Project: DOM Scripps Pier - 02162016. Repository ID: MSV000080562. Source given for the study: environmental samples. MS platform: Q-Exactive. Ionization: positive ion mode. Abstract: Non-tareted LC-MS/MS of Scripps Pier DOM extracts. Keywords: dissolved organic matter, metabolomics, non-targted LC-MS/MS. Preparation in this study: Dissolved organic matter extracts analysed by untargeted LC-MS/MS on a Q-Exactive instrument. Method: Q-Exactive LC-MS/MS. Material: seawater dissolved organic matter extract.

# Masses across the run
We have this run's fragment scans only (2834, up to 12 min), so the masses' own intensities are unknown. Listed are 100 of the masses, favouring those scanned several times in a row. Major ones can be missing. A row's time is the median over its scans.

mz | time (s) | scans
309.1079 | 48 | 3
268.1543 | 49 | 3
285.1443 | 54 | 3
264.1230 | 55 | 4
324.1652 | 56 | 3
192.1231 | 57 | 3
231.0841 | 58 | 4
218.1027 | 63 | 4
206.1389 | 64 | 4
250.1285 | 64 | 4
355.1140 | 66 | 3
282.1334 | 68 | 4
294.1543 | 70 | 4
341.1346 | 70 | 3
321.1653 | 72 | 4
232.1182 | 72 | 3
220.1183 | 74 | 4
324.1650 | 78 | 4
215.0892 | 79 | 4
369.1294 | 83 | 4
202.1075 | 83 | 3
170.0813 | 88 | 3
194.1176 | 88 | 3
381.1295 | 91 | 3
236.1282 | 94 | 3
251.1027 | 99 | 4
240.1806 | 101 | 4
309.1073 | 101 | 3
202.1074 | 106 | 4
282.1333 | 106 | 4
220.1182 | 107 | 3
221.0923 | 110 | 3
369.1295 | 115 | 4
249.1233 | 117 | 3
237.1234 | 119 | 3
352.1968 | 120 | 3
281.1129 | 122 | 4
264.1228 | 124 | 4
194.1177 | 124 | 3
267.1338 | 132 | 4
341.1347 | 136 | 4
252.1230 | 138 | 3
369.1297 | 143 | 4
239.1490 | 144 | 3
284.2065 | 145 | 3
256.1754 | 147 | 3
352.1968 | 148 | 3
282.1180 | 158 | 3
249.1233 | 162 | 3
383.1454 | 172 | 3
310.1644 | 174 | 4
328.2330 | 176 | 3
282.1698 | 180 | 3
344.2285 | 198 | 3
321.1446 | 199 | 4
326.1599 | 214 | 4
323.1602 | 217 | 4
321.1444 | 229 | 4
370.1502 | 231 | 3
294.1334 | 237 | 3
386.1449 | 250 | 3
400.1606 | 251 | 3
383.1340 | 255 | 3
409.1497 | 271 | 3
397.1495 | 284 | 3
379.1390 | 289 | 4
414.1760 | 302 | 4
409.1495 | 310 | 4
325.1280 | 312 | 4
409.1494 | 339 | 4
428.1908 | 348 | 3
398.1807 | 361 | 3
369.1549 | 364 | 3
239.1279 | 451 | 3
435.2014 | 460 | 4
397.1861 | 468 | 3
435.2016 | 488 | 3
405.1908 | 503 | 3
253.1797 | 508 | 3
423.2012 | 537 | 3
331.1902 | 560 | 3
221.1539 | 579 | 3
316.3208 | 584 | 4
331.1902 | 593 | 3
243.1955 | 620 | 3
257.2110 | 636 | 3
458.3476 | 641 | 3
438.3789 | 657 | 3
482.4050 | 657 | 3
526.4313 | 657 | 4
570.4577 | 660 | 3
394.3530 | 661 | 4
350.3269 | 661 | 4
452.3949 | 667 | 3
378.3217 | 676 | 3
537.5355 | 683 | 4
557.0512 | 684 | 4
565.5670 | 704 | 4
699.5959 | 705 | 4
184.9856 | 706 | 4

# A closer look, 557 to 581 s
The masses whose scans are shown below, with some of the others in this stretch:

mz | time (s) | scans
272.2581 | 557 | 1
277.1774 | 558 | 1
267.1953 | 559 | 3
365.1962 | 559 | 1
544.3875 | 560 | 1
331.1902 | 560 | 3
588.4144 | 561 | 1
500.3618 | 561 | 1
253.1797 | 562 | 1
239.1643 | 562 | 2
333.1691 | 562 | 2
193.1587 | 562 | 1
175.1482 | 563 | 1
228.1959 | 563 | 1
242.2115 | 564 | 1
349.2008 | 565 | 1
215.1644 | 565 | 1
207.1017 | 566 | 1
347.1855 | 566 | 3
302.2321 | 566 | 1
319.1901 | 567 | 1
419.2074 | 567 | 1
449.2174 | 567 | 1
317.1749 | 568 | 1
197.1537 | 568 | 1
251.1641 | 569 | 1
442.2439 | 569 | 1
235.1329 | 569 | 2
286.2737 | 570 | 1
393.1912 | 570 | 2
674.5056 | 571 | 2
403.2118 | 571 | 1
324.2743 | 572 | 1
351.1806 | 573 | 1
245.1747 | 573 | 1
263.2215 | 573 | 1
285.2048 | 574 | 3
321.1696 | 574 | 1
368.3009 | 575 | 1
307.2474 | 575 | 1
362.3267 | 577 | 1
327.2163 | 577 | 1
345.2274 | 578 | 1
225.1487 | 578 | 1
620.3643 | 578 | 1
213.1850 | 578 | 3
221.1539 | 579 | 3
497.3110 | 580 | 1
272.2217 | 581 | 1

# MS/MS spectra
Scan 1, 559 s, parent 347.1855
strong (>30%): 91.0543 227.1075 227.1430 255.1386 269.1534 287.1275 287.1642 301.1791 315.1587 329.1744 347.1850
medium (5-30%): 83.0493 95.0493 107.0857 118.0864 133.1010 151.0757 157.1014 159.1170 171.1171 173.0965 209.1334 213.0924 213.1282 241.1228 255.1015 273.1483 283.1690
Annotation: Ion formula C20H27O5+; adduct and structure open.
Peaks:
- 83.0493 C5H7O+
- 91.0543 C7H7+
- 95.0493 C6H7O+
- 107.0857 C8H11+
- 133.1010 C10H13+
- 151.0757 C9H11O2+
- 157.1014 C12H13+
- 159.1170 C12H15+
- 171.1171 C13H15+
- 173.0965 C12H13O+
- 209.1334 C16H17+
- 213.1282 C15H17O+
- 227.1075 C15H15O2+
- 227.1430 C16H19O+
- 241.1228 C16H17O2+
- 255.1386 C17H19O2+ (loss of C3H8O3)
- 269.1534 C18H21O2+ (loss of C2H6O3)
- 273.1483 C17H21O3+ (loss of C3H6O2)
- 283.1690 C19H23O2+ (loss of CH2O2 + H2O)
- 287.1275 C17H19O4+ (loss of C3H8O)
- 287.1642 C18H23O3+ (loss of C2H4O2)
- 301.1791 C19H25O3+ (loss of CH2O2)
- 315.1587 C19H23O4+ (loss of CH4O)
- 329.1744 C20H25O4+ (loss of H2O)
- 347.1850 C20H27O5+ precursor

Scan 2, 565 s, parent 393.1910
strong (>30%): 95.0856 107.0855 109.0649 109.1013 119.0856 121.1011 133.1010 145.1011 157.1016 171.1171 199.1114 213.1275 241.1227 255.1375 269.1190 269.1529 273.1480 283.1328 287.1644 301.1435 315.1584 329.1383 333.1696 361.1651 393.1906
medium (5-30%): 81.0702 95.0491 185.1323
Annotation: Ion formula C21H29O7+; adduct and structure open. Another ion of the same compound would help confirm this.
Peaks:
- 81.0702 C6H9+
- 95.0491 C6H7O+
- 95.0856 C7H11+
- 107.0855 C8H11+
- 109.0649 C7H9O+
- 109.1013 C8H13+
- 119.0856 C9H11+
- 121.1011 C9H13+
- 133.1010 C10H13+
- 145.1011 C11H13+
- 157.1016 C12H13+
- 171.1171 C13H15+
- 185.1323 C14H17+
- 199.1114 C14H15O+
- 213.1275 C15H17O+
- 241.1227 C16H17O2+
- 255.1375 C17H19O2+
- 273.1480 C17H21O3+
- 283.1328 C18H19O3+
- 287.1644 C18H23O3+
- 301.1435 C18H21O4+ (loss of C3H8O3)
- 315.1584 C19H23O4+ (loss of C2H6O3)
- 329.1383 C19H21O5+
- 333.1696 C19H25O5+ (loss of C2H4O2)
- 361.1651 C20H25O6+ (loss of CH4O)
- 393.1906 C21H29O7+ precursor

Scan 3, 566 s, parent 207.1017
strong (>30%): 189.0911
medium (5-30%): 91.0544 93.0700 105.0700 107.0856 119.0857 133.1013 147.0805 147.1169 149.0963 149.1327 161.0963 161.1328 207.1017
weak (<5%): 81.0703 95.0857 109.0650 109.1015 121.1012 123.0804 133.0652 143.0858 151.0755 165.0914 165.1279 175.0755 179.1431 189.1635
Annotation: Ion formula C12H15O3+; adduct and structure open.
Peaks:
- 91.0544 C7H7+
- 93.0700 C7H9+
- 95.0857 C7H11+
- 105.0700 C8H9+
- 107.0856 C8H11+
- 109.0650 C7H9O+ (loss of C5H6O2)
- 119.0857 C9H11+ (loss of C3H4O3)
- 121.1012 C9H13+ (loss of C3H2O3)
- 133.1013 C10H13+ (loss of C2H2O3)
- 147.0805 C10H11O+ (loss of C2H4O2)
- 149.0963 C10H13O+ (loss of C2H2O2)
- 161.0963 C11H13O+ (loss of CH2O2)
- 165.0914 C10H13O2+ (loss of C2H2O)
- 175.0755 C11H11O2+ (loss of CH4O)
- 189.0911 C12H13O2+ (loss of H2O)
- 207.1017 C12H15O3+ precursor

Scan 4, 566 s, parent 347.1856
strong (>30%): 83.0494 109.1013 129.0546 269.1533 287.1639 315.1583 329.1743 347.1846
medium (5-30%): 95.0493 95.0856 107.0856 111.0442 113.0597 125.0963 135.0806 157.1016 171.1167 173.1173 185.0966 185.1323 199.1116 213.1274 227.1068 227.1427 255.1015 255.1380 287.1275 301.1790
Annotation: Ion formula C20H27O5+; adduct and structure open.
Peaks:
- 83.0494 C5H7O+
- 95.0493 C6H7O+
- 95.0856 C7H11+
- 107.0856 C8H11+
- 109.1013 C8H13+
- 111.0442 C6H7O2+
- 113.0597 C6H9O2+
- 125.0963 C8H13O+
- 129.0546 C6H9O3+
- 135.0806 C9H11O+
- 157.1016 C12H13+
- 171.1167 C13H15+
- 173.1173 C9H17O3+
- 185.0966 C13H13O+
- 185.1323 C14H17+
- 199.1116 C14H15O+
- 213.1274 C15H17O+
- 227.1068 C15H15O2+
- 227.1427 C16H19O+
- 255.1380 C17H19O2+ (loss of C3H8O3)
- 269.1533 C18H21O2+ (loss of C2H6O3)
- 287.1275 C17H19O4+ (loss of C3H8O)
- 287.1639 C18H23O3+ (loss of C2H4O2)
- 301.1790 C19H25O3+ (loss of CH2O2)
- 315.1583 C19H23O4+ (loss of CH4O)
- 329.1743 C20H25O4+ (loss of H2O)
- 347.1846 C20H27O5+ precursor

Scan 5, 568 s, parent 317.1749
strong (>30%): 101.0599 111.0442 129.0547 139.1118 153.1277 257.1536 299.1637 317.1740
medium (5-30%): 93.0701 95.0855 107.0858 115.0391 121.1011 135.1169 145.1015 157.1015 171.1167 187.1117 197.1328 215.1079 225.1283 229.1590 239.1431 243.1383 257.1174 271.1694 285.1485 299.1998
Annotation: Ion formula C19H25O4+; adduct and structure open.
Peaks:
- 93.0701 C7H9+
- 95.0855 C7H11+
- 101.0599 C5H9O2+
- 107.0858 C8H11+
- 111.0442 C6H7O2+
- 115.0391 C5H7O3+
- 121.1011 C9H13+
- 129.0547 C6H9O3+
- 135.1169 C10H15+
- 139.1118 C9H15O+
- 145.1015 C11H13+
- 153.1277 C10H17O+
- 157.1015 C12H13+
- 171.1167 C13H15+
- 187.1117 C13H15O+
- 197.1328 C15H17+
- 225.1283 C16H17O+ (loss of C3H8O3)
- 229.1590 C16H21O+ (loss of C3H4O3)
- 239.1431 C17H19O+ (loss of C2H6O3)
- 243.1383 C16H19O2+ (loss of C3H6O2)
- 257.1174 C16H17O3+ (loss of C3H8O)
- 257.1536 C17H21O2+ (loss of C2H4O2)
- 271.1694 C18H23O2+ (loss of CH2O2)
- 285.1485 C18H21O3+ (loss of CH4O)
- 299.1637 C19H23O3+ (loss of H2O)
- 317.1740 C19H25O4+ precursor

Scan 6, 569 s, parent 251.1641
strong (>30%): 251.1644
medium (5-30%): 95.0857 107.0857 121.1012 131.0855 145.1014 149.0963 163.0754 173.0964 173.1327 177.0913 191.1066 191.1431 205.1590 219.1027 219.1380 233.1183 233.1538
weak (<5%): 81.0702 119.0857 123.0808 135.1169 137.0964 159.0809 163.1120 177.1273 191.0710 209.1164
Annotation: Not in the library, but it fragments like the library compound (CC(C(=O)O)=C1CCC2(C)CCC(=O)C(C)C2C1=O) offset by -13.9793 = +H2 -O. Ion C15H23O3+, neutral C15H22O3. Treat the relationship as a lead only.
Peaks:
- 81.0702 C6H9+
- 95.0857 C7H11+
- 107.0857 C8H11+
- 119.0857 C9H11+
- 121.1012 C9H13+
- 123.0808 C8H11O+
- 131.0855 C10H11+
- 135.1169 C10H15+
- 137.0964 C9H13O+
- 145.1014 C11H13+
- 149.0963 C10H13O+
- 163.1120 C11H15O+ (loss of C4H8O2)
- 173.0964 C12H13O+
- 173.1327 C13H17+ (loss of C2H6O3)
- 177.0913 C11H13O2+ (loss of C4H10O)
- 177.1273 C12H17O+ (loss of C3H6O2)
- 191.1066 C12H15O2+ (loss of C3H8O)
- 191.1431 C13H19O+ (loss of C2H4O2)
- 205.1590 C14H21O+ (loss of CH2O2)
- 219.1380 C14H19O2+ (loss of CH4O)
- 233.1538 C15H21O2+ (loss of H2O)
- 251.1644 C15H23O3+ precursor

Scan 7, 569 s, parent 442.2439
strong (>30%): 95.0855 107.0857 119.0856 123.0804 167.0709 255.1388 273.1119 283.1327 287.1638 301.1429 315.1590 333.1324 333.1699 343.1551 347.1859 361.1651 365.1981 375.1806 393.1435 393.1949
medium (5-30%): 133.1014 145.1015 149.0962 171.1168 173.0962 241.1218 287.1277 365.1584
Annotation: Low-mass fragments fit 171.1168 C13H15+, 167.0709 C9H11O3+, 149.0962 C10H13O+, 145.1015 C11H13+, 133.1014 C10H13+, 123.0804 C8H11O+, 119.0856 C9H11+, 107.0857 C8H11+, 95.0855 C7H11+. No formula scored well. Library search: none.

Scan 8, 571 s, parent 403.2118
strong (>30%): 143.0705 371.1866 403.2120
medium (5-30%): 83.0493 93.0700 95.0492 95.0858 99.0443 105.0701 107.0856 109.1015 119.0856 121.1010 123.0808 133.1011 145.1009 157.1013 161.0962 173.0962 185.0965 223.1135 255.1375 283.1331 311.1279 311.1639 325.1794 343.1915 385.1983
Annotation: Ion formula C23H31O6+; adduct and structure open.
Peaks:
- 83.0493 C5H7O+
- 93.0700 C7H9+
- 95.0492 C6H7O+
- 95.0858 C7H11+
- 99.0443 C5H7O2+
- 105.0701 C8H9+
- 107.0856 C8H11+
- 109.1015 C8H13+
- 119.0856 C9H11+
- 121.1010 C9H13+
- 123.0808 C8H11O+
- 133.1011 C10H13+
- 143.0705 C7H11O3+
- 145.1009 C11H13+
- 157.1013 C12H13+
- 161.0962 C11H13O+
- 173.0962 C12H13O+
- 185.0965 C13H13O+
- 255.1375 C17H19O2+
- 283.1331 C18H19O3+
- 311.1639 C20H23O3+ (loss of C3H8O3)
- 325.1794 C21H25O3+ (loss of C2H6O3)
- 343.1915 C21H27O4+ (loss of C2H4O2)
- 371.1866 C22H27O5+ (loss of CH4O)
- 403.2120 C23H31O6+ precursor

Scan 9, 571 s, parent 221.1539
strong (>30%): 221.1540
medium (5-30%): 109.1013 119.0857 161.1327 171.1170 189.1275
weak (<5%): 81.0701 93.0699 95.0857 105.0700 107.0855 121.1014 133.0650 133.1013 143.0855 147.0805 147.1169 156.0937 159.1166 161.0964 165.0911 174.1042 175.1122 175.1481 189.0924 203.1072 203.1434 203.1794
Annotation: Ion formula C14H21O2+; adduct and structure open.
Peaks:
- 95.0857 C7H11+
- 105.0700 C8H9+
- 107.0855 C8H11+
- 109.1013 C8H13+
- 119.0857 C9H11+
- 121.1014 C9H13+
- 133.0650 C9H9O+ (loss of C5H12O)
- 133.1013 C10H13+ (loss of C4H8O2)
- 147.0805 C10H11O+ (loss of C4H10O)
- 147.1169 C11H15+ (loss of C3H6O2)
- 161.0964 C11H13O+ (loss of C3H8O)
- 161.1327 C12H17+ (loss of C2H4O2)
- 165.0911 C10H13O2+ (loss of C4H8)
- 171.1170 C13H15+
- 175.1122 C12H15O+ (loss of C2H6O)
- 189.1275 C13H17O+ (loss of CH4O)
- 203.1434 C14H19O+ (loss of H2O)
- 221.1540 C14H21O2+ precursor

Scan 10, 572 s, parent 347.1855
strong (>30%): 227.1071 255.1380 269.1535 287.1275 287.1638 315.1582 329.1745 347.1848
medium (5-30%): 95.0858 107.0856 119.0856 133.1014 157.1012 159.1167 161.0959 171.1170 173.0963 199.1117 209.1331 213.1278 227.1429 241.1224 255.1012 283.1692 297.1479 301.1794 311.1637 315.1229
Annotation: Ion formula C20H27O5+; adduct and structure open.
Peaks:
- 95.0858 C7H11+
- 107.0856 C8H11+
- 119.0856 C9H11+
- 133.1014 C10H13+
- 157.1012 C12H13+
- 159.1167 C12H15+
- 161.0959 C11H13O+
- 171.1170 C13H15+
- 173.0963 C12H13O+
- 199.1117 C14H15O+
- 209.1331 C16H17+
- 213.1278 C15H17O+
- 227.1071 C15H15O2+
- 227.1429 C16H19O+
- 241.1224 C16H17O2+
- 255.1380 C17H19O2+ (loss of C3H8O3)
- 269.1535 C18H21O2+ (loss of C2H6O3)
- 283.1692 C19H23O2+ (loss of CH2O2 + H2O)
- 287.1275 C17H19O4+ (loss of C3H8O)
- 287.1638 C18H23O3+ (loss of C2H4O2)
- 297.1479 C19H21O3+
- 301.1794 C19H25O3+ (loss of CH2O2)
- 311.1637 C20H23O3+ (loss of 2 H2O)
- 315.1582 C19H23O4+ (loss of CH4O)
- 329.1745 C20H25O4+ (loss of H2O)
- 347.1848 C20H27O5+ precursor

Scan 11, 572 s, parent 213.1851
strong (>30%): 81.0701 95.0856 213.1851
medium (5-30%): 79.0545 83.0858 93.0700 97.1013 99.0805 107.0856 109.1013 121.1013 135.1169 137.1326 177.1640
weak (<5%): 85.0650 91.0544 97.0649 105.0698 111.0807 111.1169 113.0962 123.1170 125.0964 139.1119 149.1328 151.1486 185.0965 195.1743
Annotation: Ion C13H25O2+, likely [M+H]+ of C13H24O2; structure open.
Peaks:
- 79.0545 C6H7+
- 81.0701 C6H9+
- 83.0858 C6H11+
- 85.0650 C5H9O+
- 93.0700 C7H9+
- 95.0856 C7H11+
- 97.1013 C7H13+
- 99.0805 C6H11O+
- 107.0856 C8H11+
- 109.1013 C8H13+
- 113.0962 C7H13O+
- 135.1169 C10H15+
- 137.1326 C10H17+ (loss of C3H8O2)
- 177.1640 C13H21+ (loss of 2 H2O)
- 213.1851 C13H25O2+ precursor

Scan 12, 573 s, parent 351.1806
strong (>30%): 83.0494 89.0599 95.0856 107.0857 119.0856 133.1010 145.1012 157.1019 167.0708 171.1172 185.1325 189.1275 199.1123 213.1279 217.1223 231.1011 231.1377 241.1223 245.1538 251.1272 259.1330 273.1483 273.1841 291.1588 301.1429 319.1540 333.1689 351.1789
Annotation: Ion C19H27O6+, likely [M+H]+ of C19H26O6; structure open.
Peaks:
- 83.0494 C5H7O+
- 89.0599 C4H9O2+
- 95.0856 C7H11+
- 107.0857 C8H11+
- 119.0856 C9H11+
- 133.1010 C10H13+
- 145.1012 C11H13+
- 157.1019 C12H13+
- 167.0708 C9H11O3+
- 171.1172 C13H15+
- 185.1325 C14H17+
- 189.1275 C13H17O+
- 199.1123 C14H15O+
- 213.1279 C15H17O+
- 217.1223 C14H17O2+
- 231.1011 C14H15O3+
- 231.1377 C15H19O2+
- 241.1223 C16H17O2+
- 245.1538 C16H21O2+
- 251.1272 C14H19O4+
- 259.1330 C16H19O3+ (loss of C3H8O3)
- 273.1483 C17H21O3+ (loss of C2H6O3)
- 291.1588 C17H23O4+ (loss of C2H4O2)
- 301.1429 C18H21O4+
- 319.1540 C18H23O5+ (loss of CH4O)
- 333.1689 C19H25O5+ (loss of H2O)
- 351.1789 C19H27O6+ precursor

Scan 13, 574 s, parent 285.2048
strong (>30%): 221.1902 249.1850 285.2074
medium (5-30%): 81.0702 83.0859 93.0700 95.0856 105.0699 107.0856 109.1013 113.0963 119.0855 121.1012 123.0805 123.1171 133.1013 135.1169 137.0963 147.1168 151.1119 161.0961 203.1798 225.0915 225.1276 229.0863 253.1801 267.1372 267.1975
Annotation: Tentative composition C16H29O4+. This scan alone may not settle the call.
Peaks:
- 81.0702 C6H9+
- 83.0859 C6H11+
- 93.0700 C7H9+
- 95.0856 C7H11+
- 105.0699 C8H9+
- 107.0856 C8H11+
- 109.1013 C8H13+
- 113.0963 C7H13O+
- 119.0855 C9H11+
- 121.1012 C9H13+
- 123.0805 C8H11O+
- 123.1171 C9H15+
- 133.1013 C10H13+
- 135.1169 C10H15+
- 137.0963 C9H13O+
- 147.1168 C11H15+
- 151.1119 C10H15O+
- 203.1798 C15H23+
- 221.1902 C15H25O+ (loss of CH2O2 + H2O)
- 249.1850 C16H25O2+ (loss of 2 H2O)
- 253.1801 C15H25O3+ (loss of CH4O)
- 285.2074 C16H29O4+ precursor

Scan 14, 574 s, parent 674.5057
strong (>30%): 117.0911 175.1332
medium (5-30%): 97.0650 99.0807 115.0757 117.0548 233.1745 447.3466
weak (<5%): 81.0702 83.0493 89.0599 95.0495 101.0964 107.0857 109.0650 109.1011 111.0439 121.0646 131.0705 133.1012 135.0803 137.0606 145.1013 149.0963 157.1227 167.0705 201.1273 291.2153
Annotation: [M+NH4]+ of C33H68O12; best candidate, uncertain: PPG (11), CC(O)COC(C)COC(C)COC(C)COC(C)COC(C)COC(C)COC(C)COC(C)COC(C)COC(C)CO. Class: Organooxygen compounds.
Peaks:
- 97.0650 C6H9O+
- 99.0807 C6H11O+
- 115.0757 C6H11O2+
- 117.0548 C5H9O3+
- 117.0911 C6H13O2+
- 175.1332 C9H19O3+
- 233.1745 C12H25O4+
Ranked candidates for C33H68O12 [M+NH4]+:
- 68% PPG (11), CC(O)COC(C)COC(C)COC(C)COC(C)COC(C)COC(C)COC(C)COC(C)COC(C)COC(C)CO
- 32% other

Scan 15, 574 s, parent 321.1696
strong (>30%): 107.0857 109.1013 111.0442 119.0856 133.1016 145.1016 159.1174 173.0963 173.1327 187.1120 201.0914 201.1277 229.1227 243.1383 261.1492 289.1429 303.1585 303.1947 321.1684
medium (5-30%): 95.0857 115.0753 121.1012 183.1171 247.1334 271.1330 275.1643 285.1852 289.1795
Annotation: Ion formula C18H25O5+; adduct and structure open.
Peaks:
- 95.0857 C7H11+
- 107.0857 C8H11+
- 109.1013 C8H13+
- 111.0442 C6H7O2+
- 115.0753 C6H11O2+
- 119.0856 C9H11+
- 121.1012 C9H13+
- 133.1016 C10H13+
- 145.1016 C11H13+
- 159.1174 C12H15+
- 173.0963 C12H13O+
- 173.1327 C13H17+
- 183.1171 C14H15+
- 187.1120 C13H15O+
- 201.0914 C13H13O2+
- 201.1277 C14H17O+
- 229.1227 C15H17O2+ (loss of C3H8O3)
- 243.1383 C16H19O2+ (loss of C2H6O3)
- 247.1334 C15H19O3+ (loss of C3H6O2)
- 261.1492 C16H21O3+ (loss of C2H4O2)
- 271.1330 C17H19O3+
- 275.1643 C17H23O3+ (loss of CH2O2)
- 289.1429 C17H21O4+ (loss of CH4O)
- 303.1585 C18H23O4+ (loss of H2O)
- 321.1684 C18H25O5+ precursor

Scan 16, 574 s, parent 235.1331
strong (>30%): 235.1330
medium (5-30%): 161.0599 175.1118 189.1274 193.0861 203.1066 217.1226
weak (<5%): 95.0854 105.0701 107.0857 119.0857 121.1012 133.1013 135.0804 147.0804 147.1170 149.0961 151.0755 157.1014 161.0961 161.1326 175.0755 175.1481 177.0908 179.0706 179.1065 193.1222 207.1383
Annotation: Ion C14H19O3+, likely [M+H]+ of C14H18O3; structure open.
Peaks:
- 95.0854 C7H11+
- 105.0701 C8H9+
- 107.0857 C8H11+
- 119.0857 C9H11+
- 121.1012 C9H13+
- 133.1013 C10H13+
- 135.0804 C9H11O+
- 147.0804 C10H11O+ (loss of C4H8O2)
- 147.1170 C11H15+ (loss of C3H4O3)
- 149.0961 C10H13O+ (loss of C4H6O2)
- 151.0755 C9H11O2+ (loss of C5H8O)
- 157.1014 C12H13+ (loss of C2H6O3)
- 161.0599 C10H9O2+ (loss of C4H10O)
- 161.0961 C11H13O+ (loss of C3H6O2)
- 161.1326 C12H17+ (loss of C2H2O3)
- 175.0755 C11H11O2+ (loss of C3H8O)
- 175.1118 C12H15O+ (loss of C2H4O2)
- 177.0908 C11H13O2+ (loss of C3H6O)
- 179.0706 C10H11O3+ (loss of C4H8)
- 179.1065 C11H15O2+ (loss of C3H4O)
- 189.1274 C13H17O+ (loss of CH2O2)
- 193.0861 C11H13O3+ (loss of C3H6)
- 193.1222 C12H17O2+ (loss of C2H2O)
- 203.1066 C13H15O2+ (loss of CH4O)
- 207.1383 C13H19O2+ (loss of CO)
- 217.1226 C14H17O2+ (loss of H2O)
- 235.1330 C14H19O3+ precursor

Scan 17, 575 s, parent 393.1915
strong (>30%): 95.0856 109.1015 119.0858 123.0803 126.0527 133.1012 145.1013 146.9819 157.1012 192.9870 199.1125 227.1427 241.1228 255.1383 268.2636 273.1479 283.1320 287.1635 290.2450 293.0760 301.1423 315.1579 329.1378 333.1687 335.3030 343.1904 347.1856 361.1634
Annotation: Tentative composition C21H29O7+. Another ion of the same compound would help confirm this.
Peaks:
- 95.0856 C7H11+
- 109.1015 C8H13+
- 119.0858 C9H11+
- 123.0803 C8H11O+
- 133.1012 C10H13+
- 145.1013 C11H13+
- 157.1012 C12H13+
- 199.1125 C14H15O+
- 227.1427 C16H19O+
- 241.1228 C16H17O2+
- 255.1383 C17H19O2+
- 273.1479 C17H21O3+
- 287.1635 C18H23O3+
- 329.1378 C19H21O5+
- 347.1856 C20H27O5+ (loss of CH2O2)

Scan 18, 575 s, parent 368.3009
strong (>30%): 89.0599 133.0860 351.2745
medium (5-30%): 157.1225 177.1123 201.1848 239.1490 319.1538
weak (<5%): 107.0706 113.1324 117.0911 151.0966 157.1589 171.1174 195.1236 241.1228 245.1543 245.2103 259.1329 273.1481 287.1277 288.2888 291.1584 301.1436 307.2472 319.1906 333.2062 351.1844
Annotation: Ion C18H42NO6+, likely [M+NH4]+ of C18H38O6; structure open.
Peaks:
- 89.0599 C4H9O2+
- 113.1324 C8H17+
- 133.0860 C6H13O3+
- 151.0966 C6H15O4+
- 157.1225 C9H17O2+
- 157.1589 C10H21O+
- 177.1123 C8H17O4+
- 201.1848 C12H25O2+
- 239.1490 C10H23O6+
- 351.2745 C18H39O6+ (loss of NH3)
Ranked candidates for C18H38O6 [M+NH4]+:
- 13% 3,6,9,12,15-Pentaoxatricosan-1-ol, CCCCCCCCOCCOCCOCCOCCOCCO
- 87% other

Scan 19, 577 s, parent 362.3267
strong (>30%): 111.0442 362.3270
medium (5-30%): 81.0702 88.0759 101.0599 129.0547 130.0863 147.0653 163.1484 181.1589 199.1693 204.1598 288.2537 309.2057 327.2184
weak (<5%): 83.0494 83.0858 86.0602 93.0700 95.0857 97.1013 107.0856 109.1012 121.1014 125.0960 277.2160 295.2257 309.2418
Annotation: Ion formula C20H44NO4+; adduct and structure open.
Peaks:
- 81.0702 C6H9+
- 83.0494 C5H7O+
- 83.0858 C6H11+
- 86.0602 C4H8NO+
- 88.0759 C4H10NO+
- 93.0700 C7H9+
- 95.0857 C7H11+
- 97.1013 C7H13+
- 101.0599 C5H9O2+
- 107.0856 C8H11+
- 109.1012 C8H13+
- 111.0442 C6H7O2+
- 121.1014 C9H13+
- 125.0960 C8H13O+
- 129.0547 C6H9O3+
- 130.0863 C6H12NO2+
- 147.0653 C6H11O4+
- 163.1484 C12H19+
- 181.1589 C12H21O+
- 199.1693 C12H23O2+
- 204.1598 C10H22NO3+
- 288.2537 C16H34NO3+ (loss of C4H10O)
- 362.3270 C20H44NO4+ precursor

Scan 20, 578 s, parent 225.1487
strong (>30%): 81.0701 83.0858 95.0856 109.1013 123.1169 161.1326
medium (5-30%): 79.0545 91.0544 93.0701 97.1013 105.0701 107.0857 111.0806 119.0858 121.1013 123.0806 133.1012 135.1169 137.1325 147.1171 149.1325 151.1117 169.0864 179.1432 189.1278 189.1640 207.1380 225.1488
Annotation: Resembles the [M+H-H2O]+ spectrum of Brassylic acid (O=C(O)CCCCCCCCCCCC(=O)O, m/z 227.1642); the precursor differs by -H2. Ion formula C13H21O3+. The formula is firmer than the structure.
Peaks:
- 79.0545 C6H7+
- 81.0701 C6H9+
- 83.0858 C6H11+
- 91.0544 C7H7+
- 93.0701 C7H9+
- 95.0856 C7H11+
- 97.1013 C7H13+
- 105.0701 C8H9+
- 107.0857 C8H11+
- 109.1013 C8H13+
- 111.0806 C7H11O+
- 119.0858 C9H11+
- 121.1013 C9H13+
- 123.0806 C8H11O+
- 123.1169 C9H15+
- 133.1012 C10H13+ (loss of C3H8O3)
- 135.1169 C10H15+ (loss of C3H6O3)
- 137.1325 C10H17+ (loss of C3H4O3)
- 147.1171 C11H15+ (loss of C2H6O3)
- 149.1325 C11H17+ (loss of C2H4O3)
- 161.1326 C12H17+ (loss of CH2O2 + H2O)
- 179.1432 C12H19O+ (loss of CH2O2)
- 189.1278 C13H17O+ (loss of 2 H2O)
- 207.1380 C13H19O2+ (loss of H2O)
- 225.1488 C13H21O3+ precursor

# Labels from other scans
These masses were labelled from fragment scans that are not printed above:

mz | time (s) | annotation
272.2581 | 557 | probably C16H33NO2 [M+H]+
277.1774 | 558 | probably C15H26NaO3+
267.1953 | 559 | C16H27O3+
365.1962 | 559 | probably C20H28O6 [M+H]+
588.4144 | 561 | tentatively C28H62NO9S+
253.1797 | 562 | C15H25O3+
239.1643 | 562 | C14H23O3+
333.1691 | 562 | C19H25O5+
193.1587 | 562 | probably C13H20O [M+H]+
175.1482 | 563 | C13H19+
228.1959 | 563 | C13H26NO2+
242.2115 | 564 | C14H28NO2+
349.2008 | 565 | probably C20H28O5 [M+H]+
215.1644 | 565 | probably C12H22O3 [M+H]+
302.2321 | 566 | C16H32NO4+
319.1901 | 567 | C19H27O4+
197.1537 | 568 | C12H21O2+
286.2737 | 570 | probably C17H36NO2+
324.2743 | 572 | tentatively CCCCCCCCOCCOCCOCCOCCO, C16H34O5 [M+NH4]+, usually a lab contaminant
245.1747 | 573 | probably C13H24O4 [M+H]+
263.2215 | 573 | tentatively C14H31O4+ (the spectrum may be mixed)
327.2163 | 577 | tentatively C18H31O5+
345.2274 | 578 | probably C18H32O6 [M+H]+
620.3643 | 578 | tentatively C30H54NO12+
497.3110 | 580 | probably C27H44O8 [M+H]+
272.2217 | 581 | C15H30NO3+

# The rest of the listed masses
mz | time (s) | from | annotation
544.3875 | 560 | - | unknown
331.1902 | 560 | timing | probably [M+H-H2O]+ of the molecule that gives 349.2008 (C20H28O5)
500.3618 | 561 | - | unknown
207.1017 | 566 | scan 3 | C12H15O3+
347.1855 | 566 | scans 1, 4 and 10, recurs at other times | C20H27O5+ (perhaps background, or a peak's tail)
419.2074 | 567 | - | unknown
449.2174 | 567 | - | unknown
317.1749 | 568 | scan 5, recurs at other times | C19H25O4+ (perhaps background, or a peak's tail)
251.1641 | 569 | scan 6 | C15H23O3+
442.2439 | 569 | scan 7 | unknown
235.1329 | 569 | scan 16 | probably C14H18O3 [M+H]+
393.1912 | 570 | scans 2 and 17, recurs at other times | probably C21H29O7+ (perhaps background, or a peak's tail)
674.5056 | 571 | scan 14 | tentatively PPG (11), C33H68O12 [M+NH4]+, usually a lab contaminant
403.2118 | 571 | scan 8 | C23H31O6+
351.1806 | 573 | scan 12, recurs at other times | probably C19H26O6 [M+H]+ (perhaps background, or a peak's tail)
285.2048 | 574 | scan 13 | tentatively C16H29O4+
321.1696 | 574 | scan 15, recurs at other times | C18H25O5+ (perhaps background, or a peak's tail)
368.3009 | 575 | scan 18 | probably C18H38O6 [M+NH4]+
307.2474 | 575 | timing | probably [M+H]+ of the molecule that gives 324.2743 (tentatively CCCCCCCCOCCOCCOCCOCCO), usually a lab contaminant
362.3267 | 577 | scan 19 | C20H44NO4+
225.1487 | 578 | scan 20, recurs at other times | C13H21O3+ (perhaps background, or a peak's tail)
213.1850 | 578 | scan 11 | probably C13H24O2 [M+H]+
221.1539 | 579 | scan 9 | C14H21O2+

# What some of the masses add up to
- At 565 s, 2 masses probably come from one molecule, C20H28O5: 349.2008 [M+H]+ and 331.1902 [M+H-H2O]+.
- At 572 s, 2 masses probably come from one molecule, tentatively CCCCCCCCOCCOCCOCCOCCO (C16H34O5), usually a lab contaminant: 324.2743 [M+NH4]+ and 307.2474 [M+H]+.